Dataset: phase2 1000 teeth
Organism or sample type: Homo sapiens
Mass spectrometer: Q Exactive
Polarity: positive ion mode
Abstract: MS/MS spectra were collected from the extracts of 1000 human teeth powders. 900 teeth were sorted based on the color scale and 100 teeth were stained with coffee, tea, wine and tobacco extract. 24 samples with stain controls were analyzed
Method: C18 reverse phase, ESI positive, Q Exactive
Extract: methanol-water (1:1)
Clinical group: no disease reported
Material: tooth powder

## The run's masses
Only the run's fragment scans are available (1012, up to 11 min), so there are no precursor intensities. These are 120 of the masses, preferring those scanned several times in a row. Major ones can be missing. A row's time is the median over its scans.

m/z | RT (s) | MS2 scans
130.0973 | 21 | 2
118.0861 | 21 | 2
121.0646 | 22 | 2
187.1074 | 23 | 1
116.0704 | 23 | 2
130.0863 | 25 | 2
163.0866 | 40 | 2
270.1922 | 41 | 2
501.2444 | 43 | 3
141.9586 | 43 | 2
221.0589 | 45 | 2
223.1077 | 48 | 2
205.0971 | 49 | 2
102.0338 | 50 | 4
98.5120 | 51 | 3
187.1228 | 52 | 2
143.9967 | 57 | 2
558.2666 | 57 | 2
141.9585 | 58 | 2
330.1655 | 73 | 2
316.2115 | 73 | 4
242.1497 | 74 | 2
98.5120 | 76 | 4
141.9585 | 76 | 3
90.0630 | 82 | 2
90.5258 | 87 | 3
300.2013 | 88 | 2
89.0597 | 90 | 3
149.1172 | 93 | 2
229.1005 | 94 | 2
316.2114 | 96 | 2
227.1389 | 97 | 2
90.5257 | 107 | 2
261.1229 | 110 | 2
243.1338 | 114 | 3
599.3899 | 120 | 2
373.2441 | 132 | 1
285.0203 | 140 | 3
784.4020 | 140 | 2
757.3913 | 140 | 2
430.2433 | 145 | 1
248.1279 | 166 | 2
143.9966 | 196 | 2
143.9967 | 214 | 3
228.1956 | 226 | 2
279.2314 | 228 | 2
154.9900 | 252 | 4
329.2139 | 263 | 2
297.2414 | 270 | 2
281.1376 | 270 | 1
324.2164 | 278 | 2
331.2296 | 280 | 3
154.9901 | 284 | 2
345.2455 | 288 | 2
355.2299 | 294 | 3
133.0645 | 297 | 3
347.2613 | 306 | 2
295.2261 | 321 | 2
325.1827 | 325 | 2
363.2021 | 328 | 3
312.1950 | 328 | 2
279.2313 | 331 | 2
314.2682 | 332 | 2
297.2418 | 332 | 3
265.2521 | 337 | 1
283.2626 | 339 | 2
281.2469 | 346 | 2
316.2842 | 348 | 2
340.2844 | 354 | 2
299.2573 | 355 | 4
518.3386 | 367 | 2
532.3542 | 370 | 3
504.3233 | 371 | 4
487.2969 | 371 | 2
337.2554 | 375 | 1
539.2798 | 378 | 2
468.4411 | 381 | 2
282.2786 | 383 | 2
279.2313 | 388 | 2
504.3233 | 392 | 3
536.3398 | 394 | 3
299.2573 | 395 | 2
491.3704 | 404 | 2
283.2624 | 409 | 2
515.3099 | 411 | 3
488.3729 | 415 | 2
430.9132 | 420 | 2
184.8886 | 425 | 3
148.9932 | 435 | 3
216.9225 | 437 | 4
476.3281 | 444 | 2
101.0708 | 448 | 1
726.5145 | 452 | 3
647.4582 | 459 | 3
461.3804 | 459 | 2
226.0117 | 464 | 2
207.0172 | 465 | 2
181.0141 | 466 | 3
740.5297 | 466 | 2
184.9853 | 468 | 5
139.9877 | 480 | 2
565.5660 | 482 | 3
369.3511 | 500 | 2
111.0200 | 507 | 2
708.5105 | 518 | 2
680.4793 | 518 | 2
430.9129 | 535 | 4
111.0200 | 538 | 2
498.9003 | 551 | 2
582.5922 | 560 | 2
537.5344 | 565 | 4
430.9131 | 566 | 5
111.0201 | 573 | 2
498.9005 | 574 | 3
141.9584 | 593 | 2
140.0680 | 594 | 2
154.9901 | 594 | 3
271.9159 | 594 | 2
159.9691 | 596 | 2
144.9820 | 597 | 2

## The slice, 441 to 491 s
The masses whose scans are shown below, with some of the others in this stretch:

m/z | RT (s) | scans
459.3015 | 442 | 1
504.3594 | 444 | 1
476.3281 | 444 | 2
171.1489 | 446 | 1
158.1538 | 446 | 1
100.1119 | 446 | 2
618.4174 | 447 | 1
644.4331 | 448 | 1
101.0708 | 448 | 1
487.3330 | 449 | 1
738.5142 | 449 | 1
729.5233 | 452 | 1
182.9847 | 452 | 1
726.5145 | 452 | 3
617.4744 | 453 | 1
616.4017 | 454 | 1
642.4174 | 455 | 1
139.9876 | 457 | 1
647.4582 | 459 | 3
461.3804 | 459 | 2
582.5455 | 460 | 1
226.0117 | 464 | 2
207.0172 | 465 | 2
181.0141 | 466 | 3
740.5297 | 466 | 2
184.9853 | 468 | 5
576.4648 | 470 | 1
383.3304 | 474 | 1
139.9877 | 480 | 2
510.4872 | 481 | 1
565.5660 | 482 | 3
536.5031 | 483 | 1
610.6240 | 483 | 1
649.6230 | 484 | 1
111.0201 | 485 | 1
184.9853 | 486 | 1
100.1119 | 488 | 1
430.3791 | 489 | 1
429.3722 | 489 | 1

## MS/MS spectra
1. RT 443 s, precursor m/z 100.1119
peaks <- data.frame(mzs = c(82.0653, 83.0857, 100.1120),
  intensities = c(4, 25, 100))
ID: Ion formula C6H14N+; adduct and structure open.
Assigned peaks:
  m/z 83.0857 C6H11+
  m/z 100.1120 precursor

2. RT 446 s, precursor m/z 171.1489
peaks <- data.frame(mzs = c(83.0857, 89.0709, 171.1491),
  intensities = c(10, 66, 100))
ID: C9H19N2O+; most likely C9H18N2O as [M+H]+. No structure assigned.
Assigned peaks:
  m/z 83.0857 C6H11+
  m/z 89.0709 C3H9N2O+
  m/z 171.1491 precursor

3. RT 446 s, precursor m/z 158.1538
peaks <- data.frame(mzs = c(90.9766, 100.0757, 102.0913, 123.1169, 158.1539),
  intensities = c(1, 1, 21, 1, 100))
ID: C9H20NO+; most likely C9H19NO as [M+H]+. No structure assigned.
Assigned peaks:
  m/z 100.0757 C5H10NO+
  m/z 102.0913 C5H12NO+
  m/z 123.1169 C9H15+
  m/z 158.1539 precursor

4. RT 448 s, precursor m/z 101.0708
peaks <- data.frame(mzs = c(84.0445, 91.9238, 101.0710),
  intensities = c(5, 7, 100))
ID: C4H9N2O+; most likely C4H8N2O as [M+H]+. No structure assigned.

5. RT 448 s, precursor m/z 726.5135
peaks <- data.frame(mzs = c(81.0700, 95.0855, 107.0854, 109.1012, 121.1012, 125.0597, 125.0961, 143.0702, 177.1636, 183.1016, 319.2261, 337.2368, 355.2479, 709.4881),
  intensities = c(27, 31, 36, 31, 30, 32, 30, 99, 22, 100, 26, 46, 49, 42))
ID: C40H72NO10+; most likely C40H68O10 as [M+NH4]+. No structure assigned.
Assigned peaks:
  m/z 81.0700 C6H9+
  m/z 95.0855 C7H11+
  m/z 107.0854 C8H11+
  m/z 109.1012 C8H13+
  m/z 121.1012 C9H13+
  m/z 125.0597 C7H9O2+
  m/z 125.0961 C8H13O+
  m/z 143.0702 C7H11O3+
  m/z 177.1636 C13H21+
  m/z 183.1016 C10H15O3+
  m/z 319.2261 C20H31O3+
  m/z 337.2368 C20H33O4+
  m/z 355.2479 C20H35O5+
  m/z 709.4881 C40H69O10+

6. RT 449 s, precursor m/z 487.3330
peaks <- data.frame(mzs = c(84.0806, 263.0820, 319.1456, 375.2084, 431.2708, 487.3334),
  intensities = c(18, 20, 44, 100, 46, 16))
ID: Losses from the precursor: C4H8 to 431.2708. Low-mass fragments fit 84.0806 C5H10N+. Commonly read as 84.0806 (lysine or pipecolate immonium), though other structures fit. No formula scored well. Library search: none.

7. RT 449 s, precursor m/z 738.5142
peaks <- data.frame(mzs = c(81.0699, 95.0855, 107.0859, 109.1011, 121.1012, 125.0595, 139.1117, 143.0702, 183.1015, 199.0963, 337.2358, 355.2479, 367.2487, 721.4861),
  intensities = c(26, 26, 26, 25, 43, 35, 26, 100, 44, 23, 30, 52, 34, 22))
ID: Ion formula C41H72NO10+; adduct and structure open.
Assigned peaks:
  m/z 81.0699 C6H9+
  m/z 95.0855 C7H11+
  m/z 107.0859 C8H11+
  m/z 109.1011 C8H13+
  m/z 121.1012 C9H13+
  m/z 125.0595 C7H9O2+
  m/z 139.1117 C9H15O+
  m/z 143.0702 C7H11O3+
  m/z 183.1015 C10H15O3+
  m/z 199.0963 C10H15O4+
  m/z 337.2358 C20H33O4+
  m/z 355.2479 C20H35O5+
  m/z 367.2487 C21H35O5+
  m/z 721.4861 C41H69O10+

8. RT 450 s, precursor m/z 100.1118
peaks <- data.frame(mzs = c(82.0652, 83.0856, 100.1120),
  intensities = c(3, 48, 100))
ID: Ion formula C6H14N+; adduct and structure open.
Assigned peaks:
  m/z 83.0856 C6H11+
  m/z 100.1120 precursor

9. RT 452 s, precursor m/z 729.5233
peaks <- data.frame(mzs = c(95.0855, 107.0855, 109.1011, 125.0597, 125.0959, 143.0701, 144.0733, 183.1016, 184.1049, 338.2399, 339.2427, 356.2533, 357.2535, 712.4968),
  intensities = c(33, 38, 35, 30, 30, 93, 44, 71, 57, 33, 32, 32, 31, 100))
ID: Losses from the precursor: NH3 to 712.4968. Low-mass fragments fit 143.0701 C7H11O3+, 125.0959 C8H13O+, 125.0597 C7H9O2+, 109.1011 C8H13+, 107.0855 C8H11+, 95.0855 C7H11+. No formula scored well. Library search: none.

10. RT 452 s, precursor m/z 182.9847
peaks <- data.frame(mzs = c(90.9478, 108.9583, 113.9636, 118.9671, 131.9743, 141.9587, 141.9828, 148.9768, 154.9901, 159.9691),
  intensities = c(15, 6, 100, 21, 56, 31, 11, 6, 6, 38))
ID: Likely inorganic or metal-containing ion.

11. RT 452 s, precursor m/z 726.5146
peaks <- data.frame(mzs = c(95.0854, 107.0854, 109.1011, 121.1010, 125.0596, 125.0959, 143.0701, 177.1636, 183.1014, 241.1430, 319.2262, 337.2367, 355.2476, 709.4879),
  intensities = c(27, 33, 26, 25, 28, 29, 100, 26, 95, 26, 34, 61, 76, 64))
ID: Ion formula C40H72NO10+; adduct and structure open.
Assigned peaks:
  m/z 95.0854 C7H11+
  m/z 107.0854 C8H11+
  m/z 109.1011 C8H13+
  m/z 121.1010 C9H13+
  m/z 125.0596 C7H9O2+
  m/z 125.0959 C8H13O+
  m/z 143.0701 C7H11O3+
  m/z 177.1636 C13H21+
  m/z 183.1014 C10H15O3+
  m/z 241.1430 C13H21O4+
  m/z 319.2262 C20H31O3+
  m/z 337.2367 C20H33O4+
  m/z 355.2476 C20H35O5+
  m/z 709.4879 C40H69O10+

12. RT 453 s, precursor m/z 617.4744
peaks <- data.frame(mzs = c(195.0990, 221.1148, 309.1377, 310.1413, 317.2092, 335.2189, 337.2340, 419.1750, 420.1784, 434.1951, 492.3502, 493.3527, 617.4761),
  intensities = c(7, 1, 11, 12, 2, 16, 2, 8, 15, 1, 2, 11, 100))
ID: Ion formula probably C36H66NaO6+.

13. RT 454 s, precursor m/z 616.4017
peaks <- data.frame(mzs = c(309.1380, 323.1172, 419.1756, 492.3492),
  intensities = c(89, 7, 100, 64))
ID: Formula candidates: C36H58NO5S+, score 0.16. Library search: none.

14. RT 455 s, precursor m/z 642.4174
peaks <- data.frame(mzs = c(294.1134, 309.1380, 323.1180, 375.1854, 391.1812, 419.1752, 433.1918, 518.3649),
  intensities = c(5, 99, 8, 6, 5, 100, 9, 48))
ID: Formula candidates: C38H60NO5S+, score 0.56. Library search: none.

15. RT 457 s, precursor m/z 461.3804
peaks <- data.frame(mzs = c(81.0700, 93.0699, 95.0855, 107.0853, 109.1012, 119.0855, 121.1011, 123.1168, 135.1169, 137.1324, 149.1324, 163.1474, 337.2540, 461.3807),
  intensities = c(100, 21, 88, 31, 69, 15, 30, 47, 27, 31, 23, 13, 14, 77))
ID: Best formula C30H52OS as [M+H]+; not identified further.
Assigned peaks:
  m/z 81.0700 C6H9+
  m/z 93.0699 C7H9+
  m/z 95.0855 C7H11+
  m/z 107.0853 C8H11+
  m/z 109.1012 C8H13+
  m/z 119.0855 C9H11+
  m/z 121.1011 C9H13+
  m/z 123.1168 C9H15+
  m/z 135.1169 C10H15+
  m/z 137.1324 C10H17+
  m/z 149.1324 C11H17+
  m/z 163.1474 C12H19+
  m/z 461.3807 precursor

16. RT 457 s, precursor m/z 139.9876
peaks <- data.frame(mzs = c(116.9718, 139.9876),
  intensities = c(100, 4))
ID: Likely inorganic or metal-containing ion. This scan alone may not settle the call.

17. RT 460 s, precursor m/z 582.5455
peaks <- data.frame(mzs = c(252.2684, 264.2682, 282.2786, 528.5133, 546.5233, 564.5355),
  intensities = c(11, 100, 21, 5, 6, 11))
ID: Lipid Cer 36:1;O3 (C36H71NO4, [M+H]+); chains and positions are not fixed.
Assigned peaks:
  m/z 252.2684 C17H34N+
  m/z 264.2682 C18H34N+
  m/z 282.2786 C18H36NO+
  m/z 528.5133 C36H66NO+
  m/z 546.5233 C36H68NO2+
  m/z 564.5355 C36H70NO3+

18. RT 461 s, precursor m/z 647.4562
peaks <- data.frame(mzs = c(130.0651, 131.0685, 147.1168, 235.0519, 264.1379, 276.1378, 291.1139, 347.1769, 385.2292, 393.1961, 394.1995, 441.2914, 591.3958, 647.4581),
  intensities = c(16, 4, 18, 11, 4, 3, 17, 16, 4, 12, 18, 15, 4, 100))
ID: C42H64O3P+; most likely C42H63O3P as [M+H]+. No structure assigned. This scan alone may not settle the call.
Assigned peaks:
  m/z 147.1168 C11H15+
  m/z 235.0519 C12H12O3P+
  m/z 291.1139 C16H20O3P+
  m/z 347.1769 C20H28O3P+
  m/z 591.3958 C38H56O3P+
  m/z 647.4581 precursor

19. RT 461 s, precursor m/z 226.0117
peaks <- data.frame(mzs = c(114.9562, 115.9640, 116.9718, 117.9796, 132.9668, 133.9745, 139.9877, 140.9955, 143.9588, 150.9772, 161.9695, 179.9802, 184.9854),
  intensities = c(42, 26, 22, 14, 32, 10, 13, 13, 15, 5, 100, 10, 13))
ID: Likely inorganic or metal-containing ion.

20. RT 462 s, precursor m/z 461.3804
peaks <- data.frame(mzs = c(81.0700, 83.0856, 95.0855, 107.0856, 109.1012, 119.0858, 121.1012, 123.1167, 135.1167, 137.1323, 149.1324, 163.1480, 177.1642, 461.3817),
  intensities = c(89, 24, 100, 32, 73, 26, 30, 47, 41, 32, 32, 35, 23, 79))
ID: Ion formula probably C26H53O6+.
Assigned peaks:
  m/z 81.0700 C6H9+
  m/z 83.0856 C6H11+
  m/z 95.0855 C7H11+
  m/z 107.0856 C8H11+
  m/z 109.1012 C8H13+
  m/z 119.0858 C9H11+
  m/z 121.1012 C9H13+
  m/z 123.1167 C9H15+
  m/z 135.1167 C10H15+
  m/z 137.1323 C10H17+
  m/z 149.1324 C11H17+
  m/z 163.1480 C12H19+
  m/z 177.1642 C13H21+
  m/z 461.3817 precursor
Structure candidates for C26H52O6 [M+H]+, most likely first:
  0.10 [1,2,2,3,3-pentakis(hydroxymethyl)cycloicosyl]methanol, OCC1(CO)CCCCCCCCCCCCCCCCCC(CO)(CO)C1(CO)CO
  0.90 other

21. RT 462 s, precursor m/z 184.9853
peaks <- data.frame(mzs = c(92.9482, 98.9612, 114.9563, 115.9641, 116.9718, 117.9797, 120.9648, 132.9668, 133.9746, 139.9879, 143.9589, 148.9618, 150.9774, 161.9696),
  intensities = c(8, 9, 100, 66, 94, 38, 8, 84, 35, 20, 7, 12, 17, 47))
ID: Likely inorganic or metal-containing ion.

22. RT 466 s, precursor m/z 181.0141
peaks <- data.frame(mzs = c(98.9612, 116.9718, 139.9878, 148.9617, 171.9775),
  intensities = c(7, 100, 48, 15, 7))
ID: Likely inorganic or metal-containing ion.

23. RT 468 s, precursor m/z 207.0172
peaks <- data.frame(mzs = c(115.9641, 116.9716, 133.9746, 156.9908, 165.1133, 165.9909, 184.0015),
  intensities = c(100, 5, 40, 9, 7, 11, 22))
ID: Likely inorganic or metal-containing ion. This scan alone may not settle the call.

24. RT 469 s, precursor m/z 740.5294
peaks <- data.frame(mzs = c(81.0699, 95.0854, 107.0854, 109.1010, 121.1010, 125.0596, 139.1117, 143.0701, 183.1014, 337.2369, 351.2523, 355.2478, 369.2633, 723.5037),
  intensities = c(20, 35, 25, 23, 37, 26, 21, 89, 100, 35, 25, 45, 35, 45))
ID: C41H74NO10+; most likely C41H70O10 as [M+NH4]+. No structure assigned.
Assigned peaks:
  m/z 81.0699 C6H9+
  m/z 95.0854 C7H11+
  m/z 107.0854 C8H11+
  m/z 109.1010 C8H13+
  m/z 121.1010 C9H13+
  m/z 125.0596 C7H9O2+
  m/z 139.1117 C9H15O+
  m/z 143.0701 C7H11O3+
  m/z 183.1014 C10H15O3+
  m/z 337.2369 C20H33O4+
  m/z 351.2523 C21H35O4+
  m/z 355.2478 C20H35O5+
  m/z 369.2633 C21H37O5+
  m/z 723.5037 C41H71O10+

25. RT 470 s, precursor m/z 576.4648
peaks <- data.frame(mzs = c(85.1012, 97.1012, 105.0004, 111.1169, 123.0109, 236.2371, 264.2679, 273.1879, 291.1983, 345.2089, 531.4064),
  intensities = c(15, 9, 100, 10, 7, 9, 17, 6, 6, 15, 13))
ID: Ion formula C32H66NO5S+; adduct and structure open.
Assigned peaks:
  m/z 85.1012 C6H13+
  m/z 97.1012 C7H13+
  m/z 105.0004 C3H5O2S+
  m/z 111.1169 C8H15+
  m/z 123.0109 C3H7O3S+
  m/z 236.2371 C16H30N+
  m/z 264.2679 C18H34N+
  m/z 273.1879 C15H29O2S+
  m/z 291.1983 C15H31O3S+
  m/z 531.4064 C30H59O5S+

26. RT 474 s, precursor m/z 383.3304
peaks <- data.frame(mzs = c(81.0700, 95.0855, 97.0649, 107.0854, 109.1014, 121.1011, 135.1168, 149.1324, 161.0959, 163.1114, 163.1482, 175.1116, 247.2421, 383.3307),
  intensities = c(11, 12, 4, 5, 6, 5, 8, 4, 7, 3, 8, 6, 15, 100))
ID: C27H43O+; most likely C27H42O as [M+H]+. No structure assigned. Class: Steroids and steroid derivatives.
Assigned peaks:
  m/z 81.0700 C6H9+
  m/z 95.0855 C7H11+
  m/z 97.0649 C6H9O+
  m/z 107.0854 C8H11+
  m/z 109.1014 C8H13+
  m/z 121.1011 C9H13+
  m/z 135.1168 C10H15+
  m/z 149.1324 C11H17+
  m/z 161.0959 C11H13O+
  m/z 163.1114 C11H15O+
  m/z 163.1482 C12H19+
  m/z 175.1116 C12H15O+
  m/z 247.2421 C18H31+
  m/z 383.3307 precursor
Structure candidates for C27H42O [M+H]+, most likely first:
  0.20 3,5-cholestadien-7-one, CC(C)CCCC(C)C1CCC2C3C(=O)C=C4C=CCCC4(C)C3CCC12C
  0.18 CC(C)CCCC(C)C1CCC2C3=CC=C4CC(=O)CCC4(C)C3CCC21C
  0.62 other

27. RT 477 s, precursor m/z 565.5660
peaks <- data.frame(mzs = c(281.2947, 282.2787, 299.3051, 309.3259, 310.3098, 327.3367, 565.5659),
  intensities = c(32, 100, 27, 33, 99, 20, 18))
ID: Likely N-[2-(hexadecanoylamino)ethyl]octadecanamide, CCCCCCCCCCCCCCCCCC(=O)NCCNC(=O)CCCCCCCCCCCCCCC or a close isomer (C36H72N2O2, [M+H]+).
Assigned peaks:
  m/z 281.2947 C18H37N2+
  m/z 282.2787 C18H36NO+
  m/z 299.3051 C18H39N2O+
  m/z 309.3259 C20H41N2+
  m/z 310.3098 C20H40NO+
  m/z 327.3367 C20H43N2O+
  m/z 565.5659 precursor

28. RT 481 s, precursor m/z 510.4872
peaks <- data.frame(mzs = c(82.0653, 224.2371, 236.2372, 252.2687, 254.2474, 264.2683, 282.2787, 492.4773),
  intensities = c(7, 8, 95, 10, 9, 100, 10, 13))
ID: ceramide; Cer 32:1;O2; C32H63NO3; [M+H]+.
Assigned peaks:
  m/z 82.0653 C5H8N+
  m/z 224.2371 C15H30N+
  m/z 236.2372 C16H30N+
  m/z 252.2687 C17H34N+
  m/z 254.2474 C16H32NO+
  m/z 264.2683 C18H34N+
  m/z 282.2787 C18H36NO+
  m/z 492.4773 C32H62NO2+

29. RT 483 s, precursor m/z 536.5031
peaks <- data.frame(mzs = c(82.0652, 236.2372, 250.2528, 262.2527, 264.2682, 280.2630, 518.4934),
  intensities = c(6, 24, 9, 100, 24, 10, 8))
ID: C34H66NO3+; most likely C34H65NO3 as [M+H]+. No structure assigned.
Assigned peaks:
  m/z 82.0652 C5H8N+
  m/z 236.2372 C16H30N+
  m/z 250.2528 C17H32N+
  m/z 262.2527 C18H32N+
  m/z 264.2682 C18H34N+
  m/z 280.2630 C18H34NO+
  m/z 518.4934 C34H64NO2+

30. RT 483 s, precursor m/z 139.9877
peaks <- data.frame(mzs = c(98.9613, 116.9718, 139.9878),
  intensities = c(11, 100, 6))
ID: Likely inorganic or metal-containing ion.

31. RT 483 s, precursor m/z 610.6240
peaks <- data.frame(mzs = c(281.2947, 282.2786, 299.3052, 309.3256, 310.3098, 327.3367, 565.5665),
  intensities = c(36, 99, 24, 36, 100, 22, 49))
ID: Losses from the precursor: C2H7N to 565.5665. Formula candidates: C38H80N3O2+, score 0.82. If right, neutral C38H79N3O2, [M+H]+. If C38H80N3O2+: peaks explained: 565.5665 C36H73N2O2+, 327.3367 C20H43N2O+, 310.3098 C20H40NO+, 309.3256 C20H41N2+, 299.3052 C18H39N2O+, 282.2786 C18H36NO+, 281.2947 C18H37N2+. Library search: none.

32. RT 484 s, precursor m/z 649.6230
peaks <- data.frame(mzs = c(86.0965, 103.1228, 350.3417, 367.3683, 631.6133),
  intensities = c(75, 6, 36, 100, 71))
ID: Ion formula probably C41H81N2O3+.
Assigned peaks:
  m/z 86.0965 C5H12N+
  m/z 103.1228 C5H15N2+
  m/z 350.3417 C23H44NO+
  m/z 367.3683 C23H47N2O+
  m/z 631.6133 C41H79N2O2+

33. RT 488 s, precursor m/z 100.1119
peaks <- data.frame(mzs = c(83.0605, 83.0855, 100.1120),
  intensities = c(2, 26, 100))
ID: Ion formula C6H14N+; adduct and structure open.
Assigned peaks:
  m/z 83.0855 C6H11+
  m/z 100.1120 precursor

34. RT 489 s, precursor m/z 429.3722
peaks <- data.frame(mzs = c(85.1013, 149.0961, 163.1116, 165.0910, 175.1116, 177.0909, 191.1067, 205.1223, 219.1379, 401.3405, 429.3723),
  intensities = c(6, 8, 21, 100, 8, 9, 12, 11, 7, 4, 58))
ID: Ion formula C29H49O2+; adduct and structure open.
Assigned peaks:
  m/z 85.1013 C6H13+
  m/z 149.0961 C10H13O+
  m/z 163.1116 C11H15O+
  m/z 165.0910 C10H13O2+
  m/z 175.1116 C12H15O+
  m/z 177.0909 C11H13O2+
  m/z 191.1067 C12H15O2+
  m/z 205.1223 C13H17O2+
  m/z 219.1379 C14H19O2+
  m/z 401.3405 C27H45O2+
  m/z 429.3723 precursor

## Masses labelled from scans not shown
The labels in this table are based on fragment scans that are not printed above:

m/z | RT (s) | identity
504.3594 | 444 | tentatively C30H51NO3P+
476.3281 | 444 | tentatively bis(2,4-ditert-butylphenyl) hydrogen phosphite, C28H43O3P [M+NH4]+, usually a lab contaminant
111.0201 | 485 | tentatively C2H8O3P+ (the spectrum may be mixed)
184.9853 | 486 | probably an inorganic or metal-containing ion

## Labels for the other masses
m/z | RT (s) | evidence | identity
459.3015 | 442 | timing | probably [M+H]+ of the molecule that gives 476.3281 (C28H43O3P), usually a lab contaminant
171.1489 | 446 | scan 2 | probably C9H18N2O [M+H]+
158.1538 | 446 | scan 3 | probably C9H19NO [M+H]+
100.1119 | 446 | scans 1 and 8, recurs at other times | C6H14N+ (perhaps background, or a peak's tail)
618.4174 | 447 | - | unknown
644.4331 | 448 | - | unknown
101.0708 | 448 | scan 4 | probably C4H8N2O [M+H]+
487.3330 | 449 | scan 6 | unknown
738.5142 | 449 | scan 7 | C41H72NO10+
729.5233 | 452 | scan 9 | unknown
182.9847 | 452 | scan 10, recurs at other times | probably an inorganic or metal-containing ion (perhaps background, or a peak's tail)
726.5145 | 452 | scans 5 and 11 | probably C40H68O10 [M+NH4]+
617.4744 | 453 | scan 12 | tentatively C36H66NaO6+
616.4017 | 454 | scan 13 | unknown
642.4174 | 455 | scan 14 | unknown
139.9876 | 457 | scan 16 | probably an inorganic or metal-containing ion
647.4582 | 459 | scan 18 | probably C42H63O3P [M+H]+
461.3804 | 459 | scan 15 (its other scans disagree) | probably C30H52OS [M+H]+
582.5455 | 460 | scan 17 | Cer 36:1;O3, C36H71NO4 [M+H]+
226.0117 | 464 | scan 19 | probably an inorganic or metal-containing ion
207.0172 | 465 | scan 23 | probably an inorganic or metal-containing ion
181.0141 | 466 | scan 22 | probably an inorganic or metal-containing ion
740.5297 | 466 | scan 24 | probably C41H70O10 [M+NH4]+
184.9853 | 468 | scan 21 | probably an inorganic or metal-containing ion
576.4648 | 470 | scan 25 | C32H66NO5S+
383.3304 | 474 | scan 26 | probably C27H42O [M+H]+
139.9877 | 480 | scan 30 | probably an inorganic or metal-containing ion
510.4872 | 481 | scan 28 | Cer 32:1;O2, C32H63NO3 [M+H]+
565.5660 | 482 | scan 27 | likely N-[2-(hexadecanoylamino)ethyl]octadecanamide or an isomer, C36H72N2O2 [M+H]+, usually a lab contaminant
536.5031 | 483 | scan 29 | probably C34H65NO3 [M+H]+
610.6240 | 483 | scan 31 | unknown
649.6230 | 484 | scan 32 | tentatively C41H81N2O3+
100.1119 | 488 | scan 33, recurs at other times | C6H14N+ (perhaps background, or a peak's tail)
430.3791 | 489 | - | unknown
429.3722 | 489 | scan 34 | C29H49O2+

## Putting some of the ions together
- At 444 s, 2 masses probably come from one molecule, tentatively bis(2,4-ditert-butylphenyl) hydrogen phosphite (C28H43O3P), usually a lab contaminant: 476.3281 [M+NH4]+ and 459.3015 [M+H]+.